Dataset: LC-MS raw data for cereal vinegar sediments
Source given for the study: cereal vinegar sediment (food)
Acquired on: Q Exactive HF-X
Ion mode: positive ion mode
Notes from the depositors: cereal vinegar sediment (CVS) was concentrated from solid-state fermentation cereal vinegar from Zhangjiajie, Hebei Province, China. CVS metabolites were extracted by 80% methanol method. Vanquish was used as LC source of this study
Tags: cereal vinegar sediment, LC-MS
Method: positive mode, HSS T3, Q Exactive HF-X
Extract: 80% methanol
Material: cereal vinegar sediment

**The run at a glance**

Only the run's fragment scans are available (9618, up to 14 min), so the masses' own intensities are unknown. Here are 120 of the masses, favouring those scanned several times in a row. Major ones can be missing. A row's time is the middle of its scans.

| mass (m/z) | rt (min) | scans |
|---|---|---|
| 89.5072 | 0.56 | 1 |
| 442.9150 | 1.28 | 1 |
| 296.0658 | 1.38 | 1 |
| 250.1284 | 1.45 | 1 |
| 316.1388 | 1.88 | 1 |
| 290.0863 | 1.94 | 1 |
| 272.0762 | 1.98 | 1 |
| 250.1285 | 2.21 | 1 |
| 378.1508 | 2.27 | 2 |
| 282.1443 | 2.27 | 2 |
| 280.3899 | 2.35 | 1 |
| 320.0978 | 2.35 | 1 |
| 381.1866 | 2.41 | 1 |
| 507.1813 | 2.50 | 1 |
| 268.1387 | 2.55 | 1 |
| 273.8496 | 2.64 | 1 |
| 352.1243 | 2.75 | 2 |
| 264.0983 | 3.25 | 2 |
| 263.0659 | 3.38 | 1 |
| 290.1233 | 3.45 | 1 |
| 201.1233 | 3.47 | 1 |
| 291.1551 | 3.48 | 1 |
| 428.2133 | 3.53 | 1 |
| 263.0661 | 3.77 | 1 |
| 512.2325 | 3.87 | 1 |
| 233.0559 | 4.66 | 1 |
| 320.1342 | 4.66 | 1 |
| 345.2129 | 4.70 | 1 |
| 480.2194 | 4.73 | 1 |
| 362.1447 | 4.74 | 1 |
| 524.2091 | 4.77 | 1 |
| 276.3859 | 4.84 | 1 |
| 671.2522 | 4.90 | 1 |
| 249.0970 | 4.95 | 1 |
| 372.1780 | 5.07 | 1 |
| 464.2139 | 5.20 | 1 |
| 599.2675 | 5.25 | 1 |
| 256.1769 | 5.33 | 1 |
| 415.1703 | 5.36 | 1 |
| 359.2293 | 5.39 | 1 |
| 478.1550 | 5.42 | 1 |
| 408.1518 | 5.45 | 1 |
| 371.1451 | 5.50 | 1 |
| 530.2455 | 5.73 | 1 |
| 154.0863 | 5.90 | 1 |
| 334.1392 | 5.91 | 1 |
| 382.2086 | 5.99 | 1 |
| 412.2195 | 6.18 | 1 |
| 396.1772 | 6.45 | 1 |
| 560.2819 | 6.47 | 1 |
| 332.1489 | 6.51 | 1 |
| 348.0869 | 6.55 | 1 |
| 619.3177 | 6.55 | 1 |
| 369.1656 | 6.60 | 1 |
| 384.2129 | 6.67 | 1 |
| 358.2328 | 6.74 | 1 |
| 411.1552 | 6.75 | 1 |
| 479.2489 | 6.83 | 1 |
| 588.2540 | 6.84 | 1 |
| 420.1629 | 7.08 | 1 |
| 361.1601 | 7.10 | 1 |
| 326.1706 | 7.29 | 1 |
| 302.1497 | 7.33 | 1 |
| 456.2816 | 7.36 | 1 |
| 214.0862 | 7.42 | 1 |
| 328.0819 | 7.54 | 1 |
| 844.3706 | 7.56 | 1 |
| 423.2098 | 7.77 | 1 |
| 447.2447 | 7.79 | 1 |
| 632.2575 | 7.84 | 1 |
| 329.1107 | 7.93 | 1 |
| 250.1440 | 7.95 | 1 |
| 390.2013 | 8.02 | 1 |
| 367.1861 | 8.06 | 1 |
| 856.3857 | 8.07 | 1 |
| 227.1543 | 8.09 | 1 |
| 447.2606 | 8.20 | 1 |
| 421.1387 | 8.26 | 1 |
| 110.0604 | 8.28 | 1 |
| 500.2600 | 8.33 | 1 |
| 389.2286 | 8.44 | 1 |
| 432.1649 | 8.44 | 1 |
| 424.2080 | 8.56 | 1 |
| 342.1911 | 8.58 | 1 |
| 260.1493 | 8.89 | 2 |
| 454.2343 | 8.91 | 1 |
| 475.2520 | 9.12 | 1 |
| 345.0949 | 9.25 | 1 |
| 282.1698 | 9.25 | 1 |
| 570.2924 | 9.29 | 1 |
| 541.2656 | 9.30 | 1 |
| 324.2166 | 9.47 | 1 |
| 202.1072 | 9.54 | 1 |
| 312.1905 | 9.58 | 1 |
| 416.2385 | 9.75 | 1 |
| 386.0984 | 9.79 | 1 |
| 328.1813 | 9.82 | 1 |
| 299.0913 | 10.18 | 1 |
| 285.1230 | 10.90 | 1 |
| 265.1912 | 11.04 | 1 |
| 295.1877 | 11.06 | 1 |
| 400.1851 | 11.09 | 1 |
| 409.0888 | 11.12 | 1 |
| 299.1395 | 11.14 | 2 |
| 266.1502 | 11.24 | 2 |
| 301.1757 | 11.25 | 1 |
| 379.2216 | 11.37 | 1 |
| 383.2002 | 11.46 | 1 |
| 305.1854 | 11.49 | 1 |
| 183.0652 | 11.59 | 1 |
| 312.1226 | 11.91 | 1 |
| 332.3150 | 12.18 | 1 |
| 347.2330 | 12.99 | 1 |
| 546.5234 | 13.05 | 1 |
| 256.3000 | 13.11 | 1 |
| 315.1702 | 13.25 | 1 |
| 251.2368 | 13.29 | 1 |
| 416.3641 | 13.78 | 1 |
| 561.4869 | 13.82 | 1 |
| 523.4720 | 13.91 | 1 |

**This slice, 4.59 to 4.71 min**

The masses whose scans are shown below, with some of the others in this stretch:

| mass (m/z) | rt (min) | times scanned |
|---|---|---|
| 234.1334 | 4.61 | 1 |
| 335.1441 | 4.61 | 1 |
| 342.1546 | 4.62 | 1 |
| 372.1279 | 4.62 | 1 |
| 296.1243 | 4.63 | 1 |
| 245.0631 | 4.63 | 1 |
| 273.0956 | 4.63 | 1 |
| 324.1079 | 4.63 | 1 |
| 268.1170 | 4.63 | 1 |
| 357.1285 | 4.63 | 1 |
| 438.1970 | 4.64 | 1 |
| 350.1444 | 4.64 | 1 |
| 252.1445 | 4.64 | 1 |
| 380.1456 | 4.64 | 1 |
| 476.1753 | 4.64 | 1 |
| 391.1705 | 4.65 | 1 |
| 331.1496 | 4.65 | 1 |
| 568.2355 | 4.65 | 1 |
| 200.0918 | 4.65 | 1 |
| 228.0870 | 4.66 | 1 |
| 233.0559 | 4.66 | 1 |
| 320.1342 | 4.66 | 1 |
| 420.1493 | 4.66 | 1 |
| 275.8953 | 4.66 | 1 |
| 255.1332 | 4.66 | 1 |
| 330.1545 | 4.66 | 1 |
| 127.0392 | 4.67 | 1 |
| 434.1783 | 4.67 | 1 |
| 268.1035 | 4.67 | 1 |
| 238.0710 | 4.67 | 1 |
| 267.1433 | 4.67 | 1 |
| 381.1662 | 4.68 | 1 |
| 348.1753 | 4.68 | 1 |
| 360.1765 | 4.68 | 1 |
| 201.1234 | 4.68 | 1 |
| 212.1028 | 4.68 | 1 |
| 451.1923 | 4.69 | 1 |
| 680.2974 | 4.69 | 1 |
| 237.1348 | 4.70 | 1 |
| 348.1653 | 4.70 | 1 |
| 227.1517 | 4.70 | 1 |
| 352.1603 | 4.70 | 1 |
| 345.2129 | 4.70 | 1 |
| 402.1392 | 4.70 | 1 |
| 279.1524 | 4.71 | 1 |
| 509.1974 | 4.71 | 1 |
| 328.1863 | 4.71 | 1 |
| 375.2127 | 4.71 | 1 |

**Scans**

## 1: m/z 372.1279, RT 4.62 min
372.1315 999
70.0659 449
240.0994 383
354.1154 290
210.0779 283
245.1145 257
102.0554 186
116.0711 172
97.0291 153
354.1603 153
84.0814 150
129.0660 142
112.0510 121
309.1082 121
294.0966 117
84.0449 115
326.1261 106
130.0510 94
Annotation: Fragments with one fitting formula: 130.0510 C5H8NO3+, 129.0660 C5H9N2O2+, 116.0711 C5H10NO2+, 112.0510 C4H6N3O+, 102.0554 C4H8NO2+, 97.0291 C5H5O2+, 84.0814 C5H10N+, 84.0449 C4H6NO+, 70.0659 C4H8N+. Commonly read as 84.0814 (lysine or pipecolate immonium), 84.0449 (glutamate or glutamine fragment), 70.0659 (proline immonium), though other structures fit.

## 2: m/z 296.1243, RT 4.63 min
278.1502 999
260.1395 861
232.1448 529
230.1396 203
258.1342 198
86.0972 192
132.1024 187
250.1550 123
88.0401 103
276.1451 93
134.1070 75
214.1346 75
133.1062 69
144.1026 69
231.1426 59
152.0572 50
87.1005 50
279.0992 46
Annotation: Fragments with one fitting formula: 144.1026 C7H14NO2+, 132.1024 C6H14NO2+, 88.0401 C3H6NO2+, 86.0972 C5H12N+. Commonly read as 86.0972 (leucine or isoleucine immonium), though other structures fit.

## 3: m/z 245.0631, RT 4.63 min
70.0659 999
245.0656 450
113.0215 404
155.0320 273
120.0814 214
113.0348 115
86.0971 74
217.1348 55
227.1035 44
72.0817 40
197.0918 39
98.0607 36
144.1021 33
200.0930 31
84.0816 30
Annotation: Precursor loses C5H8O4 to 113.0215. Fragments with one fitting formula: 113.0348 C4H5N2O2+.

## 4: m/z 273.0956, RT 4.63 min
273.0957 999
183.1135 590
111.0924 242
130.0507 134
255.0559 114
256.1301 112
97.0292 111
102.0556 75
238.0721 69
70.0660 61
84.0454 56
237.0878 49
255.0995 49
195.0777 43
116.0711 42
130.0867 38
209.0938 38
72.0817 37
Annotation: Fragments with one fitting formula: 130.0867 C6H12NO2+, 130.0507 C5H8NO3+, 116.0711 C5H10NO2+, 111.0924 C6H11N2+, 102.0556 C4H8NO2+, 97.0292 C5H5O2+, 84.0454 C4H6NO+, 72.0817 C4H10N+, 70.0660 C4H8N+.

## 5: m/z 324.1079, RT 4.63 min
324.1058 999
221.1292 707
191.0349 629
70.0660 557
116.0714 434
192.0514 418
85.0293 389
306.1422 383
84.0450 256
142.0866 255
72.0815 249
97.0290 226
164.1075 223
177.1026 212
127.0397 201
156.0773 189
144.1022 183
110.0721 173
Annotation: Fragments with one fitting formula: 164.1075 C10H14NO+, 156.0773 C6H10N3O2+, 142.0866 C7H12NO2+, 127.0397 C6H7O3+, 116.0714 C5H10NO2+, 110.0721 C5H8N3+, 97.0290 C5H5O2+, 85.0293 C4H5O2+, 84.0450 C4H6NO+, 72.0815 C4H10N+, 70.0660 C4H8N+. Commonly read as 110.0721 (histidine immonium), 84.0450 (glutamate or glutamine fragment), 70.0660 (proline immonium), though other structures fit.

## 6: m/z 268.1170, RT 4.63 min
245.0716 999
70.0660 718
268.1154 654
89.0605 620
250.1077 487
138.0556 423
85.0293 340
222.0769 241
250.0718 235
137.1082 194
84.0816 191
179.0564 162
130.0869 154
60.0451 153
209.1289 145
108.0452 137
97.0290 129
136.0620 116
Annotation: Precursor loses H2O to 250.1077, C2H6O to 222.0769. Fragments with one fitting formula: 138.0556 C7H8NO2+, 137.1082 C8H13N2+, 130.0869 C6H12NO2+, 108.0452 C6H6NO+, 97.0290 C5H5O2+, 89.0605 C4H9O2+, 85.0293 C4H5O2+, 84.0816 C5H10N+, 70.0660 C4H8N+, 60.0451 C2H6NO+. Commonly read as 89.0605 (polyethylene glycol unit), 84.0816 (lysine or pipecolate immonium), 70.0660 (proline immonium), though other structures fit.

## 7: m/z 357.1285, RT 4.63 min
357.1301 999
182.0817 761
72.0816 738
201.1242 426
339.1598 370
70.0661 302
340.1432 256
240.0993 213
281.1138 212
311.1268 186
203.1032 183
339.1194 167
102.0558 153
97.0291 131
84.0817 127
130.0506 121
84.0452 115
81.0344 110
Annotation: Ranked ion formulas (unconfirmed): C15H21N2O8+, score 0.74. If right, neutral C15H20N2O8, [M+H]+. If C15H21N2O8+: fragments: 339.1194 C15H19N2O7+, 281.1138 C13H17N2O5+, 203.1032 C8H15N2O4+, 201.1242 C9H17N2O3+, 182.0817 C9H12NO3+, 130.0506 C5H8NO3+, 102.0558 C4H8NO2+, 97.0291 C5H5O2+, 84.0817 C5H10N+, 84.0452 C4H6NO+, 81.0344 C5H5O+, 72.0816 C4H10N+, 70.0661 C4H8N+. Precursor loses H2O to 339.1194.

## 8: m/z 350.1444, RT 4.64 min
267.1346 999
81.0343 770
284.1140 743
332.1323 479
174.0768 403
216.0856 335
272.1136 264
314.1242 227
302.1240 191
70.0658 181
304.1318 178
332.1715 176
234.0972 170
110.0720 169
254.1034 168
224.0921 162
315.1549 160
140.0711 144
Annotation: Precursor loses 2 H2O to 314.1242. Fragments with one fitting formula: 140.0711 C7H10NO2+, 110.0720 C5H8N3+, 81.0343 C5H5O+, 70.0658 C4H8N+. Commonly read as 110.0720 (histidine immonium), 70.0658 (proline immonium), though other structures fit.

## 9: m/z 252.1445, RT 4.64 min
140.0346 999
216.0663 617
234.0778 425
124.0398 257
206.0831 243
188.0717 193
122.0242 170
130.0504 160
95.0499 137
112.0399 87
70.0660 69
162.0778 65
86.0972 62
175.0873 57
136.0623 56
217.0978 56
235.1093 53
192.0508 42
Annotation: Ion formula C10H22NO6+; adduct and structure open. This ion alone may not settle the call. Some main peaks are unassigned, so the spectrum may be mixed.

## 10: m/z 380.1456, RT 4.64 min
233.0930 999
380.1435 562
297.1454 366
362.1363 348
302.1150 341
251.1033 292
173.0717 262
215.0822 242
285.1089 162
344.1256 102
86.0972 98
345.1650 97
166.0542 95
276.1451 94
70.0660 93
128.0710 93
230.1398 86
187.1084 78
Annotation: Ranked ion formulas (unconfirmed): C17H22N3O7+, score 0.82. If right, neutral C17H21N3O7, [M+H]+. If C17H22N3O7+: peaks explained: 362.1363 C17H20N3O6+, 344.1256 C17H18N3O5+, 302.1150 C15H16N3O4+, 297.1454 C14H21N2O5+, 285.1089 C12H17N2O6+, 251.1033 C12H15N2O4+, 233.0930 C12H13N2O3+, 215.0822 C12H11N2O2+, 187.1084 C8H15N2O3+, 173.0717 C10H9N2O+, 128.0710 C6H10NO2+, 86.0972 C5H12N+, 70.0660 C4H8N+. Precursor loses H2O to 362.1363, 2 H2O to 344.1256, C5H7NO3 to 251.1033.

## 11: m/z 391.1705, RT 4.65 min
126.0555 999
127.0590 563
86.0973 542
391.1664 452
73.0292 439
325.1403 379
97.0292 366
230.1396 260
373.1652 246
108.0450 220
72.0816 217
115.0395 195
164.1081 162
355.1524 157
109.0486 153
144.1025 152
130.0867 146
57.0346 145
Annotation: Best ion formula, uncertain: C16H27N2O9+. This ion alone may not settle the call. Confidence 0.90.
Peak assignments:
355.1524 C16H23N2O7+
325.1403 C15H21N2O6+
230.1396 C11H20NO4+
164.1081 C10H14NO+
144.1025 C7H14NO2+
130.0867 C6H12NO2+
126.0555 C6H8NO2+
115.0395 C5H7O3+
108.0450 C6H6NO+
97.0292 C5H5O2+
86.0973 C5H12N+
73.0292 C3H5O2+
72.0816 C4H10N+
57.0346 C3H5O+

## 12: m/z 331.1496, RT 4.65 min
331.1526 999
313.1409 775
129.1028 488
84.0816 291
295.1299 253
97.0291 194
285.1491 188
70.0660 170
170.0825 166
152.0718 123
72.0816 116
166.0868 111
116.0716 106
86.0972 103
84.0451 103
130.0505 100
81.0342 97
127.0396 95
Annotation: Best ion formula, uncertain: C14H23N2O7+. Confidence 0.84.
Peak assignments:
331.1526 C14H23N2O7+ precursor
313.1409 C14H21N2O6+
295.1299 C14H19N2O5+
170.0825 C8H12NO3+
166.0868 C9H12NO2+
152.0718 C8H10NO2+
130.0505 C5H8NO3+
129.1028 C6H13N2O+
127.0396 C6H7O3+
116.0716 C5H10NO2+
97.0291 C5H5O2+
86.0972 C5H12N+
84.0816 C5H10N+
84.0451 C4H6NO+
81.0342 C5H5O+
72.0816 C4H10N+
70.0660 C4H8N+

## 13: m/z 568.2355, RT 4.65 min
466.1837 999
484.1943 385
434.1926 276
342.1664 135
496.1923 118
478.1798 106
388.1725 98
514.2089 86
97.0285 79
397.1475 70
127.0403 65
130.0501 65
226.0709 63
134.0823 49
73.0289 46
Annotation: Fragments with one fitting formula: 130.0501 C5H8NO3+, 97.0285 C5H5O2+.

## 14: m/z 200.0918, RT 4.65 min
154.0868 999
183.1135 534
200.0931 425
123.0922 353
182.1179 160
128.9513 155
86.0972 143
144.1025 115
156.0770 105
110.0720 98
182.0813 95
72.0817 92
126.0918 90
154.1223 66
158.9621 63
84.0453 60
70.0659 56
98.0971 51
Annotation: Best ion formula, uncertain: C9H14NO4+.

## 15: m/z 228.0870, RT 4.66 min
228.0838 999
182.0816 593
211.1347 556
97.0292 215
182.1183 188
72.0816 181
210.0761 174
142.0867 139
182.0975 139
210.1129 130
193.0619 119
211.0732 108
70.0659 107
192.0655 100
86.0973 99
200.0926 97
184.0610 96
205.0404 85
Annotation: Precursor loses CO to 200.0926, CH2O2 to 182.0816, C3H2O3 to 142.0867. Fragments with one fitting formula: 142.0867 C7H12NO2+, 97.0292 C5H5O2+, 86.0973 C5H12N+, 72.0816 C4H10N+, 70.0659 C4H8N+. Commonly read as 86.0973 (leucine or isoleucine immonium), 70.0659 (proline immonium), though other structures fit.

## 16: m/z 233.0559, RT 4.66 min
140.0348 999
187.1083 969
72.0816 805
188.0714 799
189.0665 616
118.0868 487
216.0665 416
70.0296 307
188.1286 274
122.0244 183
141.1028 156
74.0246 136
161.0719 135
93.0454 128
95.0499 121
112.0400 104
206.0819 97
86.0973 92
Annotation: Precursor loses CO2 to 189.0665. Fragments with one fitting formula: 140.0348 C6H6NO3+, 112.0400 C5H6NO2+, 95.0499 C6H7O+, 93.0454 C5H5N2+, 74.0246 C2H4NO2+, 70.0296 C3H4NO+.

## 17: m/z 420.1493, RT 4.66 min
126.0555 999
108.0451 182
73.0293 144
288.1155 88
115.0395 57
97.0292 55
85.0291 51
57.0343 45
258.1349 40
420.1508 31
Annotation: Likely formula C17H25NO11 ([M+H]+, ion C17H26NO11+). Confidence 0.98.
Peak assignments:
420.1508 C17H26NO11+ precursor
126.0555 C6H8NO2+
115.0395 C5H7O3+
108.0451 C6H6NO+
97.0292 C5H5O2+
85.0291 C4H5O2+
73.0293 C3H5O2+
57.0343 C3H5O+

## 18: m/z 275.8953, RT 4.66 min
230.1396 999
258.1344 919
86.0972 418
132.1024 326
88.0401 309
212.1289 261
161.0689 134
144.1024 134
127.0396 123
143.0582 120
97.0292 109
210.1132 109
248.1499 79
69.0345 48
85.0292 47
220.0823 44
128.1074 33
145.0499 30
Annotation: No annotation.

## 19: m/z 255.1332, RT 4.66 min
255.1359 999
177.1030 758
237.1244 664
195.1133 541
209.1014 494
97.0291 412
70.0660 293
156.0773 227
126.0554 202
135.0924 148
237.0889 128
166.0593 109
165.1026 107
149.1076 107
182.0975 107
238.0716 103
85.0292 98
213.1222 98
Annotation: Best ion formula, uncertain: C12H19N2O4+. This ion alone may not settle the call. Confidence 0.87.
Peak assignments:
255.1359 C12H19N2O4+ precursor
237.1244 C12H17N2O3+
195.1133 C10H15N2O2+
177.1030 C10H13N2O+
165.1026 C9H13N2O+
149.1076 C9H13N2+
135.0924 C8H11N2+
126.0554 C6H8NO2+
97.0291 C5H5O2+
85.0292 C4H5O2+
70.0660 C4H8N+

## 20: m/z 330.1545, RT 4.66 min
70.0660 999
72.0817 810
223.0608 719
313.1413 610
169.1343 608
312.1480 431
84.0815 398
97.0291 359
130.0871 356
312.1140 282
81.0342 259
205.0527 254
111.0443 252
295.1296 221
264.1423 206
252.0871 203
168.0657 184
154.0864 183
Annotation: Ranked ion formulas (unconfirmed): C15H24NO7+, score 0.39. Fragments with one fitting formula: 169.1343 C9H17N2O+, 130.0871 C6H12NO2+, 111.0443 C6H7O2+, 97.0291 C5H5O2+, 84.0815 C5H10N+, 81.0342 C5H5O+, 72.0817 C4H10N+, 70.0660 C4H8N+. Commonly read as 84.0815 (lysine or pipecolate immonium), 70.0660 (proline immonium), though other structures fit.

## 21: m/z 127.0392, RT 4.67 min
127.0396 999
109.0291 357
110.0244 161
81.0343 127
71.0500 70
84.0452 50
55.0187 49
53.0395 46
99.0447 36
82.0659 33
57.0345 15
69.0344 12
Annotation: Ion formula C6H7O3+; adduct and structure open. Confidence 1.00.
Peak assignments:
127.0396 C6H7O3+ precursor
109.0291 C6H5O2+
99.0447 C5H7O2+
81.0343 C5H5O+
71.0500 C4H7O+
57.0345 C3H5O+
55.0187 C3H3O+
53.0395 C4H5+

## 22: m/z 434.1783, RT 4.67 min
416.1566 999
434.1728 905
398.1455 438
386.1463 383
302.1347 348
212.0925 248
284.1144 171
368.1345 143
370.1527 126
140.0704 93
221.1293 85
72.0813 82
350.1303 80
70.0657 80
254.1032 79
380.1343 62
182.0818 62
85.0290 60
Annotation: Fragments with one fitting formula: 85.0290 C4H5O2+, 72.0813 C4H10N+, 70.0657 C4H8N+.

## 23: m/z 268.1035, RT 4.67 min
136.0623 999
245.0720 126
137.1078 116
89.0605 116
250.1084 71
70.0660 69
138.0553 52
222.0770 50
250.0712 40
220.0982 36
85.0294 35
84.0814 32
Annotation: [M+H]+ of C10H13N5O4; best candidate, uncertain: Adenosine, Nc1ncnc2c1ncn2C1OC(CO)C(O)C1O. Confidence 0.61.
Peak assignments:
138.0553 C7H8NO2+
137.1078 C8H13N2+
136.0623 C5H6N5+
89.0605 C4H9O2+
70.0660 C4H8N+
Structure candidates for C10H13N5O4 [M+H]+, most likely first:
Adenosine, Nc1ncnc2c1ncn2C1OC(CO)C(O)C1O 0.61
none of these 0.39

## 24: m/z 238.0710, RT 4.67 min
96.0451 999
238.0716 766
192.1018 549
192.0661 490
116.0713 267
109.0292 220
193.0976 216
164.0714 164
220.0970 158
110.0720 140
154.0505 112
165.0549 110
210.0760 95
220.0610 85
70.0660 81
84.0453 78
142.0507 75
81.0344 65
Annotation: Ion formula C11H12NO5+; adduct and structure open. Confidence 1.00.
Peak assignments:
238.0716 C11H12NO5+ precursor
220.0610 C11H10NO4+
192.0661 C10H10NO3+
165.0549 C9H9O3+
164.0714 C9H10NO2+
154.0505 C7H8NO3+
142.0507 C6H8NO3+
109.0292 C6H5O2+
96.0451 C5H6NO+
84.0453 C4H6NO+
81.0344 C5H5O+
70.0660 C4H8N+

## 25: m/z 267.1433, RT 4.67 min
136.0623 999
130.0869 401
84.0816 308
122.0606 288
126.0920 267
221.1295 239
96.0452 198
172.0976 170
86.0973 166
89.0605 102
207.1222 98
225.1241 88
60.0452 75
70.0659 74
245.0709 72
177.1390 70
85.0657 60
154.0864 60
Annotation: Fragments with one fitting formula: 172.0976 C8H14NO3+, 130.0869 C6H12NO2+, 126.0920 C7H12NO+, 96.0452 C5H6NO+, 89.0605 C4H9O2+, 86.0973 C5H12N+, 85.0657 C5H9O+, 84.0816 C5H10N+, 70.0659 C4H8N+, 60.0452 C2H6NO+. Commonly read as 86.0973 (leucine or isoleucine immonium), 84.0816 (lysine or pipecolate immonium), though other structures fit.

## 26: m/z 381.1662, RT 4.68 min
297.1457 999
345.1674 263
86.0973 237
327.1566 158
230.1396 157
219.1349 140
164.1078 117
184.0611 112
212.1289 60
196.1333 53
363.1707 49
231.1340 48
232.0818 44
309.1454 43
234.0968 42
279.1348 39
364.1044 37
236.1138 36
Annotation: Best ion formula, uncertain: C18H25N2O7+. This ion alone may not settle the call. Confidence 0.55.
Peak assignments:
327.1566 C15H23N2O6+
309.1454 C15H21N2O5+
297.1457 C14H21N2O5+
232.0818 C9H14NO6+
230.1396 C11H20NO4+
219.1349 C9H19N2O4+
212.1289 C11H18NO3+
196.1333 C11H18NO2+
184.0611 C8H10NO4+
164.1078 C10H14NO+
86.0973 C5H12N+

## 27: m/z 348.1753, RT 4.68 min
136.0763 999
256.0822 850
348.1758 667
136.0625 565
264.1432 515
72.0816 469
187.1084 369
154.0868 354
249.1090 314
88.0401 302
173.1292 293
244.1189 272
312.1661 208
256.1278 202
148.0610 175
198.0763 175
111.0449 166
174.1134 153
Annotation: Fragments with one fitting formula: 174.1134 C8H16NO3+, 173.1292 C8H17N2O2+, 154.0868 C8H12NO2+, 136.0763 C8H10NO+, 136.0625 C5H6N5+, 111.0449 C6H7O2+, 88.0401 C3H6NO2+, 72.0816 C4H10N+. Commonly read as 136.0763 (tyrosine immonium), 136.0625 (protonated adenine), though other structures fit.

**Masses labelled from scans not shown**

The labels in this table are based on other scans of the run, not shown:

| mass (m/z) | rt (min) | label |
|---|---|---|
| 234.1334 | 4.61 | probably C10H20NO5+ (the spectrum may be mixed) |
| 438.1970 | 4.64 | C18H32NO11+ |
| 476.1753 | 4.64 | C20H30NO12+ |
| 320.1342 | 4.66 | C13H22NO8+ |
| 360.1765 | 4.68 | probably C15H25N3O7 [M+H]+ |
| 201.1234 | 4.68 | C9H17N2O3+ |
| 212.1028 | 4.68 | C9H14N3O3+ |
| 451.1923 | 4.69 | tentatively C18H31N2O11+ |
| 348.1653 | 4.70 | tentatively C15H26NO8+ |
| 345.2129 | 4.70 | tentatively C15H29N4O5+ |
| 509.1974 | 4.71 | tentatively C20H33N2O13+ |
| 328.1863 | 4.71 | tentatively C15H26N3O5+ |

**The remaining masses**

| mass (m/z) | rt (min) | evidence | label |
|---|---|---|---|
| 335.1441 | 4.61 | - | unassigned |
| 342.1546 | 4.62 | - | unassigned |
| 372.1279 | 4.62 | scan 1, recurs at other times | unassigned (perhaps background, or a peak's tail) |
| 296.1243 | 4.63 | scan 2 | unassigned |
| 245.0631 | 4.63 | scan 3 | unassigned |
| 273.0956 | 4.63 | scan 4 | unassigned |
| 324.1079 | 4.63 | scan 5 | unassigned |
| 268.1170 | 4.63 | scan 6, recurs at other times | unassigned (perhaps background, or a peak's tail) |
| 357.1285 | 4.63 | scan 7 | unassigned |
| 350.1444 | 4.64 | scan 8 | unassigned |
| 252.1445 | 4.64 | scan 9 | probably C10H22NO6+ (the spectrum may be mixed) |
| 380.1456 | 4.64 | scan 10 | unassigned |
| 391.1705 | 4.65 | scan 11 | tentatively C16H27N2O9+ |
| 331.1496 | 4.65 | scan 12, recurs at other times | tentatively C14H23N2O7+ (perhaps background, or a peak's tail) |
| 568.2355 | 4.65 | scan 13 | unassigned |
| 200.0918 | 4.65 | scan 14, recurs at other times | tentatively C9H14NO4+ (perhaps background, or a peak's tail) |
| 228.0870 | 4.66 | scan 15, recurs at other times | unassigned (perhaps background, or a peak's tail) |
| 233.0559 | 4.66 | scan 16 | unassigned |
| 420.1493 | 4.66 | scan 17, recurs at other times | probably C17H25NO11 [M+H]+ (perhaps background, or a peak's tail) |
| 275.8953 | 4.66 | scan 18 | unassigned |
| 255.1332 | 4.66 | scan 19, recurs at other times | tentatively C12H19N2O4+ (perhaps background, or a peak's tail) |
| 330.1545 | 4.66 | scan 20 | unassigned |
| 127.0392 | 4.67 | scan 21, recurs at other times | C6H7O3+ (perhaps background, or a peak's tail) |
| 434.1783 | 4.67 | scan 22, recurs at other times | unassigned (perhaps background, or a peak's tail) |
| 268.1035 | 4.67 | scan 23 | tentatively Adenosine, C10H13N5O4 [M+H]+ |
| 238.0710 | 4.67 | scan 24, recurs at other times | C11H12NO5+ (perhaps background, or a peak's tail) |
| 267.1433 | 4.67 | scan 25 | unassigned |
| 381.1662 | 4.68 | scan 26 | tentatively C18H25N2O7+ |
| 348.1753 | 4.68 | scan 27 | unassigned |
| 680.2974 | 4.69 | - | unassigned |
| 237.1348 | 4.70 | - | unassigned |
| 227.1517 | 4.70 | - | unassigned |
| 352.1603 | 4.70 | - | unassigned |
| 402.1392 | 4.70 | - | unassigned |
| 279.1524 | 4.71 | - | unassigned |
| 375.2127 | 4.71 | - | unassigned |